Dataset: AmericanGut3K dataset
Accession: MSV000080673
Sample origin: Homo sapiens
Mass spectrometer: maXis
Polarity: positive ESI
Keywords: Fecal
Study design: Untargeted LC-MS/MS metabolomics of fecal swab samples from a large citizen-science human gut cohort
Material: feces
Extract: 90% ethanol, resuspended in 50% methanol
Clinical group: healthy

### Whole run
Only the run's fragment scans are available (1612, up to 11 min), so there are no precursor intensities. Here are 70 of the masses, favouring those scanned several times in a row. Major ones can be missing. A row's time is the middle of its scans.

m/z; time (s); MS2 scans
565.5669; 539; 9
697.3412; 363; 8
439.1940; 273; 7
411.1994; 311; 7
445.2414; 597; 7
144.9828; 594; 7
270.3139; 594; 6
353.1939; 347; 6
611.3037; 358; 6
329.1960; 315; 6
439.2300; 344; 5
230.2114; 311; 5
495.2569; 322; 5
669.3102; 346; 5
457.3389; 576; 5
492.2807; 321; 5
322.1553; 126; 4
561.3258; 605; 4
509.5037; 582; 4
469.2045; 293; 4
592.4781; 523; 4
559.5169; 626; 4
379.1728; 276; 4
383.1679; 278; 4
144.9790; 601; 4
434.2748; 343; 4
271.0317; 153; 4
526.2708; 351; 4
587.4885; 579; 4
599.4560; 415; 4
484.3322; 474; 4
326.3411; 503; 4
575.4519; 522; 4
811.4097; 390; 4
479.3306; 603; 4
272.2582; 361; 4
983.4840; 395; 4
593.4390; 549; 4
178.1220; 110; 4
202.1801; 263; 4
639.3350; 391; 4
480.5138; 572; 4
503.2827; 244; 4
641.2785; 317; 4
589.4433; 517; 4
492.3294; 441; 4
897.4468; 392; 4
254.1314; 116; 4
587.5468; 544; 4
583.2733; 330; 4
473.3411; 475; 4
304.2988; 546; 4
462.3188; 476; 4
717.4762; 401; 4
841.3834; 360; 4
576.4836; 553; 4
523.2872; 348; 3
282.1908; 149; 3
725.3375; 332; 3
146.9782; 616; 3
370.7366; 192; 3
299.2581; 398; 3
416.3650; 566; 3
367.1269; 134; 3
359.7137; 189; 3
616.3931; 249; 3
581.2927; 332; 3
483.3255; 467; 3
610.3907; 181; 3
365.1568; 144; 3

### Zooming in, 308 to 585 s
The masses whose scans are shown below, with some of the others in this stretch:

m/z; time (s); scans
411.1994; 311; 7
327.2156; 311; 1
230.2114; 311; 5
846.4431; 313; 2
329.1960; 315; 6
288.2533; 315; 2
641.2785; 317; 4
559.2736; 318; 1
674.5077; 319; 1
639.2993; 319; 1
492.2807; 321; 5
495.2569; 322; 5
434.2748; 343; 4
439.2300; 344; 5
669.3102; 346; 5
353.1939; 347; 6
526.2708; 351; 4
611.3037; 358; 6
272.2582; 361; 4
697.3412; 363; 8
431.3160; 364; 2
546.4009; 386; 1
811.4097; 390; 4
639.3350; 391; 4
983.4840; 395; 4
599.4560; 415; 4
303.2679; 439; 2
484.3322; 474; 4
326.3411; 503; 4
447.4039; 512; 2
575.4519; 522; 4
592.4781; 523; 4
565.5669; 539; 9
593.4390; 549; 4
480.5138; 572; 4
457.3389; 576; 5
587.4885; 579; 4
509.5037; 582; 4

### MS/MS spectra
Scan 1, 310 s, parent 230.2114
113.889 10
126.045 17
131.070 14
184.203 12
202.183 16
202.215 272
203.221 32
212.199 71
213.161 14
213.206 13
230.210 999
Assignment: Likely formula C13H27NO2 ([M+H]+, ion C13H28NO2+). A better scan would help confirm this. Estimated probability 0.87.
Peak assignments:
202.215 C12H28NO+
212.199 C13H26NO+
230.210 C13H28NO2+ (precursor)

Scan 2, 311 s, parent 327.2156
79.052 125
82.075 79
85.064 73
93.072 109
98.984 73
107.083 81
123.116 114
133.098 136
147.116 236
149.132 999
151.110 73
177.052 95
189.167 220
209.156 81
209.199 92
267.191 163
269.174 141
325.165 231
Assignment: Ion formula probably C18H31O5+. Estimated probability 0.60.
Ranked candidates for C18H30O5 [M+H]+:
CC(=O)OCC12C(CO)CCCC1C(C)(C)CCC2OC(C)=O, p=5%
CC(=O)OCC1CCC2(O)CC(CCC3OCCO3)CCC12C, p=5%
other, p=90%
Peak assignments:
85.064 C5H9O+
123.116 C9H15+
147.116 C11H15+
149.132 C11H17+
269.174 C15H25O4+

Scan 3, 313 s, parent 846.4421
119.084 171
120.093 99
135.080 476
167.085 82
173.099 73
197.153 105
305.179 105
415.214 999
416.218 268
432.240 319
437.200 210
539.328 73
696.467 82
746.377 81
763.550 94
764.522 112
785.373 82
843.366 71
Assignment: Ion formula probably C48H64NO12+. Another ion of the same compound would help confirm this. Estimated probability 0.72.
Peak assignments:
135.080 C9H11O+
167.085 C13H11+
197.153 C12H21O2+
432.240 C24H34NO6+
437.200 C19H33O11+

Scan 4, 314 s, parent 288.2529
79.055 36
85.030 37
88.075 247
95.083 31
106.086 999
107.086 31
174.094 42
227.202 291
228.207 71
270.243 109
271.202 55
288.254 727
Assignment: [M+H]+ of C16H33NO3; a weak lead is CCCCCCCCCCCCCNC(CO)C(=O)O or something close to it. A better scan would help confirm this. Estimated probability 0.69.
Ranked candidates for C16H33NO3 [M+H]+:
CCCCCCCCCCCCCNC(CO)C(=O)O, p=9%
2-(dodecylamino)-4-hydroxybutanoic acid, CCCCCCCCCCCCNC(CCO)C(=O)O, p=6%
other, p=85%
Peak assignments:
88.075 C4H10NO+
106.086 C4H12NO2+
270.243 C16H32NO2+
288.254 C16H34NO3+ (precursor)

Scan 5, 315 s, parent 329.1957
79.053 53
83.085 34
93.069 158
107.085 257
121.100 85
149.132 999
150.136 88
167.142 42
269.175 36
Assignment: Likely formula C17H28O6 ([M+H]+, ion C17H29O6+). Estimated probability 0.89. Class: Carboxylic acids and derivatives.
Peak assignments:
79.053 C6H7+
93.069 C7H9+
107.085 C8H11+
121.100 C9H13+
149.132 C11H17+
167.142 C11H19O+

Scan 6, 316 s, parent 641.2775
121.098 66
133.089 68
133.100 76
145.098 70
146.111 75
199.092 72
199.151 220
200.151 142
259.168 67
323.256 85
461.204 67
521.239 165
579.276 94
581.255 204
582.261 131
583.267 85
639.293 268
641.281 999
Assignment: Precursor loses C2H4O2 to 581.255.

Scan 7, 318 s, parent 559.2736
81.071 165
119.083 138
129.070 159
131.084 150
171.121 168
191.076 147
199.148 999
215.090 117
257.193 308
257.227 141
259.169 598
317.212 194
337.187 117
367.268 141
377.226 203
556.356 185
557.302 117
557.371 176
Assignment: Ion formula probably C27H43O12+. A better scan would help confirm this. Estimated probability 0.71.
Peak assignments:
129.070 C10H9+
131.084 C10H11+
199.148 C15H19+
215.090 C10H15O5+
257.227 C19H29+
259.169 C17H23O2+
317.212 C20H29O3+

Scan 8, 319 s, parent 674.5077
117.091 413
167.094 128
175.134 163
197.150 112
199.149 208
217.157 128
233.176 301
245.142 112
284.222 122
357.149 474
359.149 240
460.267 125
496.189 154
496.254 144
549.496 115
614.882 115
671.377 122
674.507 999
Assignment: The ion is C33H72NO12+. A better scan would help confirm this.

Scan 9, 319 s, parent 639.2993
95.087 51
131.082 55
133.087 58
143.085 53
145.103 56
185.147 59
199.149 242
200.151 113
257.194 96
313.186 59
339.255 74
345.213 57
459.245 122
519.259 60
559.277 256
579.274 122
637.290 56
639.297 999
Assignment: Ion formula probably C30H48NaO13+. A better scan would help confirm this.

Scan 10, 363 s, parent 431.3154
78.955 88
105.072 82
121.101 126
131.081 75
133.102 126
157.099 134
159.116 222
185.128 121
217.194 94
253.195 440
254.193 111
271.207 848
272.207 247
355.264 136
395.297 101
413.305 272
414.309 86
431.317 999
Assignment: Likely formula C27H42O4 ([M+H]+, ion C27H43O4+). Estimated probability 0.91.
Peak assignments:
121.101 C9H13+
159.116 C12H15+
217.194 C16H25+
253.195 C19H25+
271.207 C19H27O+
355.264 C24H35O2+
413.305 C27H41O3+
431.317 C27H43O4+ (precursor)

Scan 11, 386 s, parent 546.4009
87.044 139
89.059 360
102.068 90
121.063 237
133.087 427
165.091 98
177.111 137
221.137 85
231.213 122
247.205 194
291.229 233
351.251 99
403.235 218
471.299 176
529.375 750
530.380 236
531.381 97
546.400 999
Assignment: Likely formula C29H52O8 ([M+NH4]+, ion C29H56NO8+). Estimated probability 0.98.
Ranked candidates for C29H52O8 [M+NH4]+:
CCCCCCCCCc1ccc(OCCOCCOCCOCCOCCOCCOCCO)cc1, p=42%
CCCCCCC(C)(C)c1ccc(OCCOCCOCCOCCOCCOCCOCCO)cc1, p=15%
CC(C)CCCCCCc1ccc(OCCOCCOCCOCCOCCOCCOCCO)cc1, p=4%
other, p=39%
Peak assignments:
87.044 C4H7O2+
165.091 C10H13O2+
247.205 C17H27O+
291.229 C19H31O2+
529.375 C29H53O8+
546.400 C29H56NO8+ (precursor)

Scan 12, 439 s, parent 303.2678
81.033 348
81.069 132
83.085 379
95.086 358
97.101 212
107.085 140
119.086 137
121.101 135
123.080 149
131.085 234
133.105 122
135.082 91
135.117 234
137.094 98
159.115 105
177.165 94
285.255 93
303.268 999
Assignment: The ion is C21H35O+. Estimated probability 1.00.
Peak assignments:
81.033 C5H5O+
81.069 C6H9+
83.085 C6H11+
95.086 C7H11+
97.101 C7H13+
107.085 C8H11+
119.086 C9H11+
121.101 C9H13+
123.080 C8H11O+
131.085 C10H11+
135.117 C10H15+
303.268 C21H35O+ (precursor)

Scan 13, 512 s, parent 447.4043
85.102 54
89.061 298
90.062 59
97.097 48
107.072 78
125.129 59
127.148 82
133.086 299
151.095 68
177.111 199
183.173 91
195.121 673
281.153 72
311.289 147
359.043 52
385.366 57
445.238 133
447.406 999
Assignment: Likely formula C26H54O5 ([M+H]+, ion C26H55O5+). Estimated probability 0.90.
Ranked candidates for C26H54O5 [M+H]+:
2-[2-[2-(2-octadecoxyethoxy)ethoxy]ethoxy]ethanol, CCCCCCCCCCCCCCCCCCOCCOCCOCCOCCO, p=49%
other, p=51%
Peak assignments:
85.102 C6H13+
127.148 C9H19+
195.121 C8H19O5+
385.366 C24H49O3+
447.406 C26H55O5+ (precursor)

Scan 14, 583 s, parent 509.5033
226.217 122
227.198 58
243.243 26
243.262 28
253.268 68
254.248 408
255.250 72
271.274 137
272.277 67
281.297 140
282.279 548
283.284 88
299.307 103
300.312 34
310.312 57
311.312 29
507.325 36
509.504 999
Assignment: Likely formula C32H64N2O2 ([M+H]+, ion C32H65N2O2+). Estimated probability 0.93.
Ranked candidates for C32H64N2O2 [M+H]+:
N-[2-(tetradecanoylamino)ethyl]hexadecanamide, CCCCCCCCCCCCCCCC(=O)NCCNC(=O)CCCCCCCCCCCCC, p=50%
other, p=50%
Peak assignments:
226.217 C14H28NO+
243.243 C14H31N2O+
254.248 C16H32NO+
271.274 C16H35N2O+
282.279 C18H36NO+
310.312 C20H40NO+
509.504 C32H65N2O2+ (precursor)

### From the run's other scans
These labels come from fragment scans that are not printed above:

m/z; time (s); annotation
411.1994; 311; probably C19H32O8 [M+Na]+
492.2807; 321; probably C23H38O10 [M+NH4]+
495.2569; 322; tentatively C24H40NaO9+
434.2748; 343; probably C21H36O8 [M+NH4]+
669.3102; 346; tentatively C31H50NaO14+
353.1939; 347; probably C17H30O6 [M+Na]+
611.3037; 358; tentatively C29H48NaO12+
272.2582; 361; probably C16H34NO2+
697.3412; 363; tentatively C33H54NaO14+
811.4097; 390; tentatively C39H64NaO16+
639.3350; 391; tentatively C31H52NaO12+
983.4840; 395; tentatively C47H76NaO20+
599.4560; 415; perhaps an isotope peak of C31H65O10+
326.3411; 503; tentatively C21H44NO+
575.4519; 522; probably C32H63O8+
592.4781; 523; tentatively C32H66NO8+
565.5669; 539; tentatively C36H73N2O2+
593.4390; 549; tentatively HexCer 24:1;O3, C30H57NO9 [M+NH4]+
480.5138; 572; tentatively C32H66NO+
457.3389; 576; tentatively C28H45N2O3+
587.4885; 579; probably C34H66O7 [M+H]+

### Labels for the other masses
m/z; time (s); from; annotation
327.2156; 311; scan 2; tentatively C18H31O5+
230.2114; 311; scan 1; probably C13H27NO2 [M+H]+
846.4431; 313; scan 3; tentatively C48H64NO12+
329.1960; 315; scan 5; probably C17H28O6 [M+H]+
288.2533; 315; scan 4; tentatively CCCCCCCCCCCCCNC(CO)C(=O)O or an isomer, C16H33NO3 [M+H]+
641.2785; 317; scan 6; not assigned
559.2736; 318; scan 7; tentatively C27H43O12+
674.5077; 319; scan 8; probably C33H72NO12+
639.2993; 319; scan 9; tentatively C30H48NaO13+
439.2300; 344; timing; probably [M+Na]+ of the molecule that gives 434.2748 (C21H36O8)
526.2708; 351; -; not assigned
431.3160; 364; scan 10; probably C27H42O4 [M+H]+
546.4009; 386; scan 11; probably C29H52O8 [M+NH4]+, in a PEG-type series, so probably a contaminant
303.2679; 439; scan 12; C21H35O+
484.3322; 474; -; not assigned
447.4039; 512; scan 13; probably C26H54O5 [M+H]+
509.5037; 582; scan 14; probably C32H64N2O2 [M+H]+

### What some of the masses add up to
- At 343 s, 2 masses probably come from one molecule, C21H36O8: 434.2748 [M+NH4]+ and 439.2300 [M+Na]+.